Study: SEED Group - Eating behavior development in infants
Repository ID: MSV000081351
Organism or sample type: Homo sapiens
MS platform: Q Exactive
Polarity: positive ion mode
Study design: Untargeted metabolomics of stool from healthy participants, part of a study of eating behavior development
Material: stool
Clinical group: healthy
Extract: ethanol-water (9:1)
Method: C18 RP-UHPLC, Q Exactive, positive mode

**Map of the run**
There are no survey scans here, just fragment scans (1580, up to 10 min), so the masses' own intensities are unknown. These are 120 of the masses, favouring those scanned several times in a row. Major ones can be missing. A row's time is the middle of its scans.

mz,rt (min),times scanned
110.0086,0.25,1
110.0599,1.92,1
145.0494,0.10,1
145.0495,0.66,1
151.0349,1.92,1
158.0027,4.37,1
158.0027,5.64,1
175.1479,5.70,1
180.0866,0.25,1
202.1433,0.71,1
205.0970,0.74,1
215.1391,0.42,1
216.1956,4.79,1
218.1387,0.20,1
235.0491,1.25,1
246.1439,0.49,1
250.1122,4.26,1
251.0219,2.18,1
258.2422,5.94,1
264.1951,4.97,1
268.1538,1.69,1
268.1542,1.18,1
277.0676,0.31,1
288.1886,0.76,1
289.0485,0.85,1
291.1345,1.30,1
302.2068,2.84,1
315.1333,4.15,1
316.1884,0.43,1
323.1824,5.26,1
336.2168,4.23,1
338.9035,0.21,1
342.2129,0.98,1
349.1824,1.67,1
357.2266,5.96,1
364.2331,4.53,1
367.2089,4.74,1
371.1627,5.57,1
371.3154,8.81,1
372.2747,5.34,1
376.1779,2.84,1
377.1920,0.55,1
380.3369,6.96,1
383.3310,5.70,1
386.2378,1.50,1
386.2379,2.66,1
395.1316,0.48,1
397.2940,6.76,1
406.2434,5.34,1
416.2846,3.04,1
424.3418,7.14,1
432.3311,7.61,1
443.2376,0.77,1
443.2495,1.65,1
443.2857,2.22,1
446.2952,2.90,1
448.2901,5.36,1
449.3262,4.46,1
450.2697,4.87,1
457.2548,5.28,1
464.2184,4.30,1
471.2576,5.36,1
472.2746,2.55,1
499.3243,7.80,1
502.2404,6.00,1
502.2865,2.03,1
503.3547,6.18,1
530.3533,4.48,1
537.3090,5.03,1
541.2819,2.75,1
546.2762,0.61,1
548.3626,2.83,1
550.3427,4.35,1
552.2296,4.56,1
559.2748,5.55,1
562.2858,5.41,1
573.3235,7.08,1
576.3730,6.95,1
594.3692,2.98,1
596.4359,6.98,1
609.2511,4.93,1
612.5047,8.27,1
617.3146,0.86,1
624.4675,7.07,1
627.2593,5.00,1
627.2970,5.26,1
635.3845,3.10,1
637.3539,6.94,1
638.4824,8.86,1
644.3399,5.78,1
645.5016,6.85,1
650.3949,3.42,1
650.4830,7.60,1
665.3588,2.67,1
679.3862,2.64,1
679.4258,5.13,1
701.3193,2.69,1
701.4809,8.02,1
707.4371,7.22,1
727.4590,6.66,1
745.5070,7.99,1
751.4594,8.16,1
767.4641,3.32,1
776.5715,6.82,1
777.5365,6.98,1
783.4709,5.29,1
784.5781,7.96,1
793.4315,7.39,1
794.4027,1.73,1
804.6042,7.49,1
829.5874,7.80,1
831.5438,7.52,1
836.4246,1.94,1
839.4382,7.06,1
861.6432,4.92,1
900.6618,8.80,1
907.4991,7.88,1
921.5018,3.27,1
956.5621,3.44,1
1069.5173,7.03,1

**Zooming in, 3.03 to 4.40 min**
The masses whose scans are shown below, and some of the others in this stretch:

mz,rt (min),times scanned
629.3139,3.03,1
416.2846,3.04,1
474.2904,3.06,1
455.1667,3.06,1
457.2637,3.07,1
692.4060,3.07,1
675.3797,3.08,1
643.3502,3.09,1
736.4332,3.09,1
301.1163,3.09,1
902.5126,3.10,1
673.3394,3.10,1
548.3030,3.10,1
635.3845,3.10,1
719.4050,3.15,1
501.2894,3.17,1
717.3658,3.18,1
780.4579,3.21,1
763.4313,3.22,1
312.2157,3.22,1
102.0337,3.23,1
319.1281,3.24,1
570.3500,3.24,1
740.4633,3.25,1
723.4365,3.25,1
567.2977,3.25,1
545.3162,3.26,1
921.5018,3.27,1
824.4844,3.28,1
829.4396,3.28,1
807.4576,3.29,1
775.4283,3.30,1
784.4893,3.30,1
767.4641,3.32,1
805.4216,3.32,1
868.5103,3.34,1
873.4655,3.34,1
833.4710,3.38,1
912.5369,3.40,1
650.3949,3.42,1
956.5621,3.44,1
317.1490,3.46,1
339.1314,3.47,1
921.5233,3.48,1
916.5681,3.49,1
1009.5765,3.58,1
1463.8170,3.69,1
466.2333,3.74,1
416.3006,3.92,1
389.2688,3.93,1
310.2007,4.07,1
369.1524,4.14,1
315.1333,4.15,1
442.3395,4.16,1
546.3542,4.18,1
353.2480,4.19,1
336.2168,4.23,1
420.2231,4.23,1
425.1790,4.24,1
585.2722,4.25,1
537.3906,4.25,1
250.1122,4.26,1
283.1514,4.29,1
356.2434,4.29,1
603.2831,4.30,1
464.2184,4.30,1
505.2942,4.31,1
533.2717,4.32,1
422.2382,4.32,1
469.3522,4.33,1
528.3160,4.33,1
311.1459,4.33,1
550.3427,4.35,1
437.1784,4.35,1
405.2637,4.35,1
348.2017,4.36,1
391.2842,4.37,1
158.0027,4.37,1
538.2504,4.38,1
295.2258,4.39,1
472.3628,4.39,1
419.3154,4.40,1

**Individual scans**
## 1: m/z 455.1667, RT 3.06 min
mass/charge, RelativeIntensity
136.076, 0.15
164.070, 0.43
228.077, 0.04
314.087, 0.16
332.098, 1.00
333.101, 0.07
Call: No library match. Formula: undetermined. By mass alone: 136.076 C8H10NO+.

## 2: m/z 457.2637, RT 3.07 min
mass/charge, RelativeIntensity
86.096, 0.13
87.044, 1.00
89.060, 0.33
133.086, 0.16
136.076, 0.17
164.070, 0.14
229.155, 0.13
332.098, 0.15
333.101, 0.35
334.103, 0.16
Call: Tentative composition C21H37N4O7+. A better scan would help confirm this.
Fragment ions: 86.096: C5H12N+; 87.044: C4H7O2+; 89.060: C4H9O2+; 136.076: C8H10NO+; 164.070: C9H10NO2+; 229.155: C11H21N2O3+

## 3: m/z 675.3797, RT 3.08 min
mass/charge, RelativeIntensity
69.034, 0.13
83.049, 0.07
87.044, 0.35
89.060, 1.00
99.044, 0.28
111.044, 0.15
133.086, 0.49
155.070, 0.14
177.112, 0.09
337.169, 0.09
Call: Tentative composition C30H59O16+.
Fragment ions: 69.034: C4H5O+; 83.049: C5H7O+; 87.044: C4H7O2+; 89.060: C4H9O2+; 99.044: C5H7O2+; 111.044: C6H7O2+; 155.070: C8H11O3+; 177.112: C8H17O4+

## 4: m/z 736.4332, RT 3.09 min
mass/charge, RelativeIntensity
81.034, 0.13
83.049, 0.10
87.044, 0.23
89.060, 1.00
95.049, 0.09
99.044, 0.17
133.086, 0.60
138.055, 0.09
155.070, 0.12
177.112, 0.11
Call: Likely formula C32H62O17 ([M+NH4]+, ion C32H66NO17+).
Fragment ions: 81.034: C5H5O+; 83.049: C5H7O+; 87.044: C4H7O2+; 89.060: C4H9O2+; 95.049: C6H7O+; 99.044: C5H7O2+; 155.070: C8H11O3+; 177.112: C8H17O4+
Candidates for C32H62O17 [M+NH4]+, with the chance of each: 0.12 OCCOCCOCCOCCOCCOCCOCCOC1COC2C(OCCOCCOCCOCCOCCOCCO)COC12 (in silico); 0.88 none of these

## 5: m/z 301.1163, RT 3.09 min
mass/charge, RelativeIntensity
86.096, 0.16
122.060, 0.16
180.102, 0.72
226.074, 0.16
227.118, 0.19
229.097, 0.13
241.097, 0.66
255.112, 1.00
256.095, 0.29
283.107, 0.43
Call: Likely formula C16H16N2O4 ([M+H]+, ion C16H17N2O4+).
Fragment ions: 122.060: C7H8NO+; 180.102: C10H14NO2+; 226.074: C13H10N2O2+•; 227.118: C14H15N2O+; 229.097: C13H13N2O2+; 241.097: C14H13N2O2+; 255.112: C15H15N2O2+; 283.107: C16H15N2O3+

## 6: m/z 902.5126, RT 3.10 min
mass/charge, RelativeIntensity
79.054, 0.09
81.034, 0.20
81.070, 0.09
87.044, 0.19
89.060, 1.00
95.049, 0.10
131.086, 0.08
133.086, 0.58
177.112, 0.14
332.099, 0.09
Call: Likely formula C19H38O11 ([2M+NH4]+, ion C38H80NO22+). This ion alone may not settle the call.
Fragment ions: 79.054: C6H7+; 81.034: C5H5O+; 81.070: C6H9+; 87.044: C4H7O2+; 89.060: C4H9O2+; 95.049: C6H7O+; 131.086: C10H11+; 177.112: C8H17O4+

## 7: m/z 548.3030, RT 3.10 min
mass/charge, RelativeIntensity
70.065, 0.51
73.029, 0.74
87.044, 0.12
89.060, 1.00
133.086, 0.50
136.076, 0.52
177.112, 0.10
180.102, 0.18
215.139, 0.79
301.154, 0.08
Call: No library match. Formula: undetermined. By mass alone: 136.076 C8H10NO+, 89.060 C4H9O2+, 87.044 C4H7O2+, 73.029 C3H5O2+, 70.065 C4H8N+. Often a marker: 136.076 (tyrosine immonium), 89.060 (polyethylene glycol unit), 70.065 (proline immonium); isomers are possible.

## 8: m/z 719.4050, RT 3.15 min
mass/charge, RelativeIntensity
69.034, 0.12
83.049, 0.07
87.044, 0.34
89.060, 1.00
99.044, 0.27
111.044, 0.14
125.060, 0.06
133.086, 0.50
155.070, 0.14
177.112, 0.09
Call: Comes out with scan 4, and together they fit one molecule, C32H62O17, as [M+NH4]+ there and [M+H]+ here. So this ion is probably C32H63O17+.
Fragment ions: 69.034: C4H5O+; 83.049: C5H7O+; 87.044: C4H7O2+; 89.060: C4H9O2+; 99.044: C5H7O2+; 111.044: C6H7O2+; 125.060: C7H9O2+; 155.070: C8H11O3+; 177.112: C8H17O4+

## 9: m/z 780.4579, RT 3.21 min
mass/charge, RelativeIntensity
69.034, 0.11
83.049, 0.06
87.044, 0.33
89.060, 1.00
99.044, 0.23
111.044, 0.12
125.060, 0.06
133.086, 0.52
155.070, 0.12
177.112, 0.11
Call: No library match. Formula: undetermined. By mass alone: 155.070 C8H11O3+, 125.060 C7H9O2+, 111.044 C6H7O2+, 99.044 C5H7O2+, 89.060 C4H9O2+, 87.044 C4H7O2+, 83.049 C5H7O+, 69.034 C4H5O+. Often a marker: 89.060 (polyethylene glycol unit); isomers are possible.

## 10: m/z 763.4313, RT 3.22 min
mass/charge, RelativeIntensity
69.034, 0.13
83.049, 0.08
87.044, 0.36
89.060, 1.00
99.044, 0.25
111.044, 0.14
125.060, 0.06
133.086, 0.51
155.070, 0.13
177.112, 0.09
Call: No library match. Formula: undetermined. By mass alone: 155.070 C8H11O3+, 125.060 C7H9O2+, 111.044 C6H7O2+, 99.044 C5H7O2+, 89.060 C4H9O2+, 87.044 C4H7O2+, 83.049 C5H7O+, 69.034 C4H5O+. Often a marker: 89.060 (polyethylene glycol unit); isomers are possible.

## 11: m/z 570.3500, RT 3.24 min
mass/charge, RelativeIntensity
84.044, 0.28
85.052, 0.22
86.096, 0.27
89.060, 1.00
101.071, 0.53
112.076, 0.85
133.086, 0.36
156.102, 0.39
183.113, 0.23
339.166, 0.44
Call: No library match. Formula candidates: C27H48N5O8+, score 0.20. By mass alone: 156.102 C8H14NO2+, 112.076 C6H10NO+, 101.071 C4H9N2O+, 89.060 C4H9O2+, 86.096 C5H12N+, 84.044 C4H6NO+. Often a marker: 89.060 (polyethylene glycol unit), 86.096 (leucine or isoleucine immonium), 84.044 (glutamate or glutamine fragment); isomers are possible.

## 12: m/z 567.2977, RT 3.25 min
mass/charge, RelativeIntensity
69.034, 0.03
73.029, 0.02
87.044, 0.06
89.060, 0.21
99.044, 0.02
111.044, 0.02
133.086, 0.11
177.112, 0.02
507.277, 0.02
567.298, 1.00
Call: Likely formula C24H48O13 ([M+Na]+, ion C24H48NaO13+). This ion alone may not settle the call.
Fragment ions: 69.034: C4H5O+; 73.029: C3H5O2+; 87.044: C4H7O2+; 89.060: C4H9O2+; 99.044: C5H7O2+; 111.044: C6H7O2+; 177.112: C8H17O4+; 507.277: C22H44NaO11+; 567.298: C24H48NaO13+ precursor

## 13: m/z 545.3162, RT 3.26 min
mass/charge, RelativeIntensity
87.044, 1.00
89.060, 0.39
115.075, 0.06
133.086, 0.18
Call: Appears at about the same time as scan 12, and the two masses fit one molecule, C24H48O13, as [M+Na]+ there and [M+H]+ here. The ion is then C24H49O13+.
Fragment ions: 87.044: C4H7O2+; 89.060: C4H9O2+; 115.075: C6H11O2+

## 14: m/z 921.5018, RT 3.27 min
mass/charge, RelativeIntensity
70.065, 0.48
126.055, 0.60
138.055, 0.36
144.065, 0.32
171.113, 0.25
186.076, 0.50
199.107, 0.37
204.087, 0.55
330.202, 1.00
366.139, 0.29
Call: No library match. Formula: undetermined. By mass alone: 171.113 C8H15N2O2+, 144.065 C6H10NO3+, 138.055 C7H8NO2+, 126.055 C6H8NO2+, 70.065 C4H8N+. Often a marker: 70.065 (proline immonium); isomers are possible.

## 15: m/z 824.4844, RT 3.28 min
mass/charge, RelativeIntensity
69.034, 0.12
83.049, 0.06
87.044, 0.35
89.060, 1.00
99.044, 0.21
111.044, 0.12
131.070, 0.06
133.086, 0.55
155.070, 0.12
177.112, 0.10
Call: Tentative composition C36H74NO19+.
Fragment ions: 69.034: C4H5O+; 83.049: C5H7O+; 87.044: C4H7O2+; 89.060: C4H9O2+; 99.044: C5H7O2+; 111.044: C6H7O2+; 131.070: C6H11O3+; 155.070: C8H11O3+; 177.112: C8H17O4+
Candidates for C36H70O19 [M+NH4]+, with the chance of each: 0.09 OCCOCCOCCOCCOCCOCCOCCOCCOC1COC2C(OCCOCCOCCOCCOCCOCCOCCO)COC12 (in silico); 0.03 OCCOCCOCCOCCOCCOCCOCCOCCOCCOC1COC2C(OCCOCCOCCOCCOCCOCCO)COC12 (in silico); 0.88 none of these

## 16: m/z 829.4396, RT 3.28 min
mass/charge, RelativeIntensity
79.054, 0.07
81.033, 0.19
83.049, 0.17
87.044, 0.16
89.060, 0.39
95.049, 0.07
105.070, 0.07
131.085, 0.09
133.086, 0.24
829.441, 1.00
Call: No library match. Formula: undetermined. By mass alone: 131.085 C10H11+, 105.070 C8H9+, 95.049 C6H7O+, 89.060 C4H9O2+, 87.044 C4H7O2+, 83.049 C5H7O+, 81.033 C5H5O+, 79.054 C6H7+. Often a marker: 89.060 (polyethylene glycol unit); isomers are possible.

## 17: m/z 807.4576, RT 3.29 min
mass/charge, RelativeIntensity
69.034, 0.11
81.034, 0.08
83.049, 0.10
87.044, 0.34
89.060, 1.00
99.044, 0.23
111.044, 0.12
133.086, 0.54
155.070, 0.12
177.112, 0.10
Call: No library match. Formula: undetermined. By mass alone: 155.070 C8H11O3+, 111.044 C6H7O2+, 99.044 C5H7O2+, 89.060 C4H9O2+, 87.044 C4H7O2+, 83.049 C5H7O+, 81.034 C5H5O+, 69.034 C4H5O+. Often a marker: 89.060 (polyethylene glycol unit); isomers are possible.

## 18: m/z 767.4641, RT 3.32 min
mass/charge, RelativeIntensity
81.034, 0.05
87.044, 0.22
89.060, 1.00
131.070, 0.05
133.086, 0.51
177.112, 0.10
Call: Likely HO-PEG17-OH, OCCOCCOCCOCCOCCOCCOCCOCCOCCOCCOCCOCCOCCOCCOCCOCCOCCO (C34H70O18, [M+H]+). Likely class: Organooxygen compounds.
Fragment ions: 81.034: C5H5O+; 87.044: C4H7O2+; 89.060: C4H9O2+; 131.070: C6H11O3+; 177.112: C8H17O4+
Candidates for C34H70O18 [M+H]+, with the chance of each: 0.80 HO-PEG17-OH, OCCOCCOCCOCCOCCOCCOCCOCCOCCOCCOCCOCCOCCOCCOCCOCCOCCO; 0.20 none of these

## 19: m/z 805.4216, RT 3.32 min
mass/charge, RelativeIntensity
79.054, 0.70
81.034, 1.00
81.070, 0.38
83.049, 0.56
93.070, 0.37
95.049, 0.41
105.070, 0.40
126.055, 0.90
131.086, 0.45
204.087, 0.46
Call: Appears at about the same time as scan 18, and together they fit one molecule, C34H70O18, as [M+H]+ there and [M+K]+ here. Going by this scan only: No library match. Formula: undetermined. By mass alone: 131.086 C10H11+, 126.055 C6H8NO2+, 105.070 C8H9+, 95.049 C6H7O+, 93.070 C7H9+, 83.049 C5H7O+, 81.070 C6H9+, 81.034 C5H5O+, 79.054 C6H7+.

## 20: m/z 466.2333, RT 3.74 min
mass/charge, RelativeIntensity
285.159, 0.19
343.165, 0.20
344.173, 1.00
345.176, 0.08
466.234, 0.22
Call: Tentative composition C26H32N3O5+. This ion alone may not settle the call.
Fragment ions: 285.159: C17H21N2O2+; 343.165: C19H23N2O4+; 344.173: C19H24N2O4+•; 466.234: C26H32N3O5+ precursor

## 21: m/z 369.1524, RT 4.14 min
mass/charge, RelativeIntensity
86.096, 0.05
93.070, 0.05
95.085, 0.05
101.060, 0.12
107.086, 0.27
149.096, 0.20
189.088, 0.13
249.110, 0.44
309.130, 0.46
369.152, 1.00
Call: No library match. Formula: undetermined. Losses from the precursor: C6H12O6 to 189.088. By mass alone: 149.096 C10H13O+, 107.086 C8H11+, 101.060 C5H9O2+, 95.085 C7H11+, 93.070 C7H9+, 86.096 C5H12N+.

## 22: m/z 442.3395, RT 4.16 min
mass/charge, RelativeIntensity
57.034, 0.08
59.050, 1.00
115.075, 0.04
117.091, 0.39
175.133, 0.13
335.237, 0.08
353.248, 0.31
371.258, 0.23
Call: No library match. Formula: undetermined. By mass alone: 117.091 C6H13O2+, 59.050 C3H7O+, 57.034 C3H5O+.

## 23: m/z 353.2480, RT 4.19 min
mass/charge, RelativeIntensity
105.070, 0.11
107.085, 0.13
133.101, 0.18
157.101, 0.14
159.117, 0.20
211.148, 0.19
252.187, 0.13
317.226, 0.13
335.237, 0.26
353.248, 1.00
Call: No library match. Formula: undetermined. Losses from the precursor: H2O to 335.237, 2 H2O to 317.226. By mass alone: 159.117 C12H15+, 157.101 C12H13+, 107.085 C8H11+, 105.070 C8H9+.

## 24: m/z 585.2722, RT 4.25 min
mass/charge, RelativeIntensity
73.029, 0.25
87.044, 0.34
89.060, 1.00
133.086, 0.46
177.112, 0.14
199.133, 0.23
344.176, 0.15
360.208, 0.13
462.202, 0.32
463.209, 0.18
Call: Tentative composition C33H37N4O6+. This ion alone may not settle the call.
Fragment ions: 73.029: C3H5O2+; 87.044: C4H7O2+; 199.133: C11H19O3+; 344.176: C22H22N3O+; 360.208: C23H26N3O+; 462.202: C26H28N3O5+

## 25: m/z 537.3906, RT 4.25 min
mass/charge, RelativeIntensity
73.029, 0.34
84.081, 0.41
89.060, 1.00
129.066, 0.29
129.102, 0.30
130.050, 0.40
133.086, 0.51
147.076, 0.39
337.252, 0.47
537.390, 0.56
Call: Tentative composition C30H53N2O6+. A better scan would help confirm this.
Fragment ions: 73.029: C3H5O2+; 84.081: C5H10N+; 129.066: C5H9N2O2+; 129.102: C6H13N2O+; 130.050: C5H8NO3+; 147.076: C5H11N2O3+; 537.390: C30H53N2O6+ precursor

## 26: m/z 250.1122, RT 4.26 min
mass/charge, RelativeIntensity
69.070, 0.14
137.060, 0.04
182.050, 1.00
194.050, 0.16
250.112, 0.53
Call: [M+H]+ of C11H15N5S; best candidate, uncertain: N-(3-methylbut-2-enyl)-2-methylsulfanyl-7H-purin-6-amine, CSc1nc(NCC=C(C)C)c2[nH]cnc2n1.
Fragment ions: 69.070: C5H9+; 182.050: C6H8N5S+; 194.050: C7H8N5S+; 250.112: C11H16N5S+ precursor
Candidates for C11H15N5S [M+H]+, with the chance of each: 0.62 N-(3-methylbut-2-enyl)-2-methylsulfanyl-7H-purin-6-amine, CSc1nc(NCC=C(C)C)c2[nH]cnc2n1; 0.38 none of these

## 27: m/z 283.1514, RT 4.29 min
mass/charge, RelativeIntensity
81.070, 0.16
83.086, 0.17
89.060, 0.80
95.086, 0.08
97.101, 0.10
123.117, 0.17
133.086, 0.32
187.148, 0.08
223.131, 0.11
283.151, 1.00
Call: Tentative composition C13H24NaO5+. A better scan would help confirm this.
Fragment ions: 81.070: C6H9+; 83.086: C6H11+; 89.060: C4H9O2+; 95.086: C7H11+; 97.101: C7H13+; 123.117: C9H15+; 223.131: C11H20NaO3+; 283.151: C13H24NaO5+ precursor

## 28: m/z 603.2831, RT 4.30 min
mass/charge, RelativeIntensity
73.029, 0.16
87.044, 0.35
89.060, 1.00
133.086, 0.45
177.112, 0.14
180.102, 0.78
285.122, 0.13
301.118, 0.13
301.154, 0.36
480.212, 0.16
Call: Likely formula C33H38N4O7 ([M+H]+, ion C33H39N4O7+). Likely class: Tetrapyrroles and derivatives.
Fragment ions: 73.029: C3H5O2+; 87.044: C4H7O2+; 180.102: C10H14NO2+; 285.122: C16H17N2O3+; 301.118: C16H17N2O4+; 301.154: C17H21N2O3+; 480.212: C26H30N3O6+

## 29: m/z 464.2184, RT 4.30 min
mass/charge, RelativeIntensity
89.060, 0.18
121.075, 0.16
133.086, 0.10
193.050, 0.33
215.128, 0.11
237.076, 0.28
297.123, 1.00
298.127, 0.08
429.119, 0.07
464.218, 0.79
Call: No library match. Formula: undetermined. By mass alone: 121.075 C7H9N2+, 89.060 C4H9O2+. Often a marker: 89.060 (polyethylene glycol unit); isomers are possible.

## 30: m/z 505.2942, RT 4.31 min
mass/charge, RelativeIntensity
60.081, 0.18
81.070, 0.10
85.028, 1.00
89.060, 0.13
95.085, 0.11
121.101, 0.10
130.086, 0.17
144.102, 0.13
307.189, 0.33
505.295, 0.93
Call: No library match. Formula candidates: C24H45N2O7S+, score 0.14. By mass alone: 144.102 C7H14NO2+, 130.086 C6H12NO2+, 121.101 C9H13+, 95.085 C7H11+, 89.060 C4H9O2+, 85.028 C4H5O2+, 81.070 C6H9+, 60.081 C3H10N+. Often a marker: 85.028 (the acylcarnitine marker); isomers are possible.

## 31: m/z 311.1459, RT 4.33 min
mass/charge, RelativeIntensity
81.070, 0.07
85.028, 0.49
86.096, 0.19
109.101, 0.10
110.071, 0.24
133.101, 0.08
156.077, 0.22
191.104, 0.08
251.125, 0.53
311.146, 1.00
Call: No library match. Formula candidates: C12H19N6O4+, score 0.27. Losses from the precursor: C2H4O2 to 251.125. By mass alone: 156.077 C6H10N3O2+, 110.071 C5H8N3+, 109.101 C8H13+, 86.096 C5H12N+, 85.028 C4H5O2+, 81.070 C6H9+. Often a marker: 110.071 (histidine immonium), 86.096 (leucine or isoleucine immonium); isomers are possible.

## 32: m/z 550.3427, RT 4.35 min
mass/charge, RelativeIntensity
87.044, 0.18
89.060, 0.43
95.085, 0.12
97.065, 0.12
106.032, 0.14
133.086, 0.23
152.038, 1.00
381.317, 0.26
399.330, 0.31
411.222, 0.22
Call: Tentative composition C27H52NO8S+. Likely class: Steroids and steroid derivatives. A better scan would help confirm this.
Fragment ions: 87.044: C4H7O2+; 95.085: C7H11+; 97.065: C6H9O+; 152.038: C4H10NO3S+; 381.317: C24H45OS+; 399.330: C24H47O2S+

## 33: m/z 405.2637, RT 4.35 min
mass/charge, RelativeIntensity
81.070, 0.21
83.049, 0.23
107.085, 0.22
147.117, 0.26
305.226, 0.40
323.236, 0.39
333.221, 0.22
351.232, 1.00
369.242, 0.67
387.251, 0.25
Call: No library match. Formula: undetermined. Losses from the precursor: 2 H2O to 369.242, 3 H2O to 351.232. By mass alone: 147.117 C11H15+, 107.085 C8H11+, 83.049 C5H7O+, 81.070 C6H9+.

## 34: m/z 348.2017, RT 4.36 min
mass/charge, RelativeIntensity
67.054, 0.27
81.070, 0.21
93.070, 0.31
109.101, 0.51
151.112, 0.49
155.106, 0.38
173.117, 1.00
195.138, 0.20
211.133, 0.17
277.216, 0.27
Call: Likely formula C16H26O7 ([M+NH4]+, ion C16H30NO7+).
Fragment ions: 67.054: C5H7+; 81.070: C6H9+; 93.070: C7H9+; 109.101: C8H13+; 151.112: C10H15O+; 155.106: C9H15O2+; 173.117: C9H17O3+; 195.138: C12H19O2+; 211.133: C12H19O3+

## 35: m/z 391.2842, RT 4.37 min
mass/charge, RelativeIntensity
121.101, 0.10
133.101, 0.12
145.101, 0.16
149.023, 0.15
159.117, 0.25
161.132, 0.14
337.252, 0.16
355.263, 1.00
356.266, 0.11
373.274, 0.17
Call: [M+H-H2O]+ of C24H40O5; probably cholic acid, CC(CCC(=O)O)C1CCC2C3C(O)CC4CC(O)CCC4(C)C3CC(O)C12C or a near isomer. Likely class: Steroids and steroid derivatives.
Fragment ions: 121.101: C9H13+; 145.101: C11H13+; 149.023: C8H5O3+; 159.117: C12H15+; 161.132: C12H17+; 337.252: C24H33O+; 355.263: C24H35O2+; 373.274: C24H37O3+
Candidates, with the chance of each: 0.35 cholic acid, CC(CCC(=O)O)C1CCC2C3C(O)CC4CC(O)CCC4(C)C3CC(O)C12C as [M+H-H2O]+; 0.04 CC(CCC(=O)O)C1CCC2C3CCC4CC(O)CCC4(C)C34OC4CC12C as [M+H]+; 0.04 3beta-Hydroxy-11-oxo-5beta-cholan-24-oic Acid, CC(CCC(=O)O)C1CCC2C3CCC4CC(O)CCC4(C)C3C(=O)CC12C as [M+H]+; 0.04 CC(CCC(=O)O)C1CCC2C3C(O)CC4CC(O)CCC4(C)C3C(O)CC12C as [M+H-H2O]+; 0.04 3alpha,12alpha,15alpha-Trihydroxy-5beta-cholan-24-oic Acid, CC(CCC(=O)O)C1CC(O)C2C3CCC4CC(O)CCC4(C)C3CC(O)C12C as [M+H-H2O]+; 0.49 none of these

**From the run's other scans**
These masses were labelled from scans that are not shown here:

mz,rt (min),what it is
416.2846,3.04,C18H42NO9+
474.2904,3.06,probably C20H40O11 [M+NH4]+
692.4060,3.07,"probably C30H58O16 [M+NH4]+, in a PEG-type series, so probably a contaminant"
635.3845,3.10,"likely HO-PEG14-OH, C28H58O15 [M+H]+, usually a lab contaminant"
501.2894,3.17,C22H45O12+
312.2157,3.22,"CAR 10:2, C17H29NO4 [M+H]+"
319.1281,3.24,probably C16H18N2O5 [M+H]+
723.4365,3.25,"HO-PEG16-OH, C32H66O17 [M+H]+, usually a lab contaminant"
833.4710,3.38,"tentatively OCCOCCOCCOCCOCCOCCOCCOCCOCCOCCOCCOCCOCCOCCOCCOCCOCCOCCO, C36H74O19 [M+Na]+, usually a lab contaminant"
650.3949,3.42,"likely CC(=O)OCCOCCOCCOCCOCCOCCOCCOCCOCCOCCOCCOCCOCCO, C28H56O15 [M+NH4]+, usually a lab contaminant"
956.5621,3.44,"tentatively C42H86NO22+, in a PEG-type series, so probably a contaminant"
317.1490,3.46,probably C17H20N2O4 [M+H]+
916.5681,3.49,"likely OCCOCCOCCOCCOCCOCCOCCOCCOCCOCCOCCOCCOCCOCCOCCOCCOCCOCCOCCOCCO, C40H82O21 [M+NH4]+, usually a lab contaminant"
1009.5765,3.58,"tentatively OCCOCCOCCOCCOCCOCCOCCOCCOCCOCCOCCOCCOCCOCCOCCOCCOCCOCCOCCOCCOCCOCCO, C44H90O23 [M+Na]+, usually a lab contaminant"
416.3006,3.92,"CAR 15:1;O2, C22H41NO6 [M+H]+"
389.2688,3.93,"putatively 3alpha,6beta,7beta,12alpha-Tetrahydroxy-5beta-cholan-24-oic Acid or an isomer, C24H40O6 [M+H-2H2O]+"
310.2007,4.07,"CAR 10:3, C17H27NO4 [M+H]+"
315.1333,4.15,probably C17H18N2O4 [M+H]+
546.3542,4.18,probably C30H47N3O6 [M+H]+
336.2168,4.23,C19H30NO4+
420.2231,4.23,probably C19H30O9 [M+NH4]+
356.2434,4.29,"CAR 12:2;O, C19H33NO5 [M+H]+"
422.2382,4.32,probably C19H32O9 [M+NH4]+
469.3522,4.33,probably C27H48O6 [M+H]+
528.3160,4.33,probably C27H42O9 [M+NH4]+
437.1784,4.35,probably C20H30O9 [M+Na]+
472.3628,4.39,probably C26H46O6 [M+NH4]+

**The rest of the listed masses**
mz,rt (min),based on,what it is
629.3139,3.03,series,"probably a PEG-type polymer or detergent, one of a series with steps of C2H4O"
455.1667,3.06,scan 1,unknown
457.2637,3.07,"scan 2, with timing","tentatively C21H37N4O7+, though it may just be [M+H]+ of the molecule that gives 474.2904 (C20H40O11)"
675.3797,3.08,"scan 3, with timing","probably [M+H]+ of the molecule that gives 692.4060 (C30H58O16), in a PEG-type series, so probably a contaminant"
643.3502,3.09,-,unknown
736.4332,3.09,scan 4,"probably C32H62O17 [M+NH4]+, in a PEG-type series, so probably a contaminant"
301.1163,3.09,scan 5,probably C16H16N2O4 [M+H]+
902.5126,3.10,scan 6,probably C19H38O11 [2M+NH4]+
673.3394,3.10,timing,"probably [M+K]+ of the molecule that gives 635.3845 (likely HO-PEG14-OH), usually a lab contaminant"
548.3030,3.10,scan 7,unknown
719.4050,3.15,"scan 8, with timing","probably [M+H]+ of the molecule that gives 736.4332 (C32H62O17), in a PEG-type series, so probably a contaminant"
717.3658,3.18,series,"probably a PEG-type polymer or detergent, one of a series with steps of C2H4O"
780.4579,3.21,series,"probably a PEG-type polymer or detergent, one of a series with steps of C2H4O"
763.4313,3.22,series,"probably a PEG-type polymer or detergent, one of a series with steps of C2H4O"
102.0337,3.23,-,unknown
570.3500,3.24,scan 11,unknown
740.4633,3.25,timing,"probably [M+NH4]+ of the molecule that gives 723.4365 (HO-PEG16-OH), usually a lab contaminant"
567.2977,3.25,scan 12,probably C24H48O13 [M+Na]+
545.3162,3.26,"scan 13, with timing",probably [M+H]+ of the molecule that gives 567.2977 (C24H48O13)
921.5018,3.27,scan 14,unknown
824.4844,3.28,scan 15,"tentatively C36H74NO19+, in a PEG-type series, so probably a contaminant"
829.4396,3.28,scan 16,unknown
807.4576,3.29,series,"probably a PEG-type polymer or detergent, one of a series with steps of C2H4O"
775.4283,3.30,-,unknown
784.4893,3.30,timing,"probably [M+NH4]+ of the molecule that gives 767.4641 (likely HO-PEG17-OH), usually a lab contaminant"
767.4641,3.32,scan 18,"likely HO-PEG17-OH, C34H70O18 [M+H]+, usually a lab contaminant"
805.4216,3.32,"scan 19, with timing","probably [M+K]+ of the molecule that gives 767.4641 (likely HO-PEG17-OH), usually a lab contaminant"
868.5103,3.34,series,"probably a PEG-type polymer or detergent, one of a series with steps of C2H4O"
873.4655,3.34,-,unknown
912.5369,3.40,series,"probably a PEG-type polymer or detergent, one of a series with steps of C2H4O"
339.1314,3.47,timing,probably [M+Na]+ of the molecule that gives 317.1490 (C17H20N2O4)
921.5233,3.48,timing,"probably [M+Na]+ of the molecule that gives 916.5681 (C40H82O21), usually a lab contaminant"
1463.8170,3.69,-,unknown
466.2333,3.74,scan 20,tentatively C26H32N3O5+
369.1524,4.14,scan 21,unknown
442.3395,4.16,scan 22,unknown
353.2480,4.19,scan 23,unknown
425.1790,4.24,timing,probably [M+Na]+ of the molecule that gives 420.2231 (C19H30O9)
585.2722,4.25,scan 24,tentatively C33H37N4O6+
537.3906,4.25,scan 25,tentatively C30H53N2O6+
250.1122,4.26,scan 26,"tentatively N-(3-methylbut-2-enyl)-2-methylsulfanyl-7H-purin-6-amine, C11H15N5S [M+H]+"
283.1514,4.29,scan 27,tentatively C13H24NaO5+
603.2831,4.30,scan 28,probably C33H38N4O7 [M+H]+
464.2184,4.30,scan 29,unknown
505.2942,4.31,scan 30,unknown
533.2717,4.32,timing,probably [M+Na]+ of the molecule that gives 528.3160 (C27H42O9)
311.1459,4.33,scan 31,unknown
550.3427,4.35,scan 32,tentatively C27H52NO8S+
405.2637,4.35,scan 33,unknown
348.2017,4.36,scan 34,probably C16H26O7 [M+NH4]+
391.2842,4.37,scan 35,"likely cholic acid or an isomer, C24H40O5 [M+H-H2O]+"
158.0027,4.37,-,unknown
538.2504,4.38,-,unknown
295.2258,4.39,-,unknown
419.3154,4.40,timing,probably [M+H-2H2O]+ of the molecule that gives 472.3628 (C26H46O6)

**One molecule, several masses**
- At 3.07 min, 2 masses probably come from one molecule, C30H58O16, in a PEG-type series, so probably a contaminant: 692.4060 [M+NH4]+ and 675.3797 [M+H]+.
- At 3.09 min, 2 masses probably come from one molecule, C32H62O17, in a PEG-type series, so probably a contaminant: 736.4332 [M+NH4]+ and 719.4050 [M+H]+.
- At 3.10 min, 2 masses probably come from one molecule, likely HO-PEG14-OH (C28H58O15), usually a lab contaminant: 635.3845 [M+H]+ and 673.3394 [M+K]+.
- At 3.25 min, 2 masses probably come from one molecule, HO-PEG16-OH (C32H66O17), usually a lab contaminant: 723.4365 [M+H]+ and 740.4633 [M+NH4]+.
- At 3.25 min, 2 masses probably come from one molecule, C24H48O13: 567.2977 [M+Na]+ and 545.3162 [M+H]+.
- At 3.32 min, 3 masses probably come from one molecule, likely HO-PEG17-OH (C34H70O18), usually a lab contaminant: 767.4641 [M+H]+, 784.4893 [M+NH4]+ and 805.4216 [M+K]+.
- At 3.46 min, 2 masses probably come from one molecule, C17H20N2O4: 317.1490 [M+H]+ and 339.1314 [M+Na]+.
- At 3.49 min, 2 masses probably come from one molecule, likely OCCOCCOCCOCCOCCOCCOCCOCCOCCOCCOCCOCCOCCOCCOCCOCCOCCOCCOCCOCCO (C40H82O21), usually a lab contaminant: 916.5681 [M+NH4]+ and 921.5233 [M+Na]+.
- At 4.23 min, 2 masses probably come from one molecule, C19H30O9: 420.2231 [M+NH4]+ and 425.1790 [M+Na]+.
- At 4.33 min, 2 masses probably come from one molecule, C27H42O9: 528.3160 [M+NH4]+ and 533.2717 [M+Na]+.
- At 4.39 min, 2 masses probably come from one molecule, C26H46O6: 472.3628 [M+NH4]+ and 419.3154 [M+H-2H2O]+.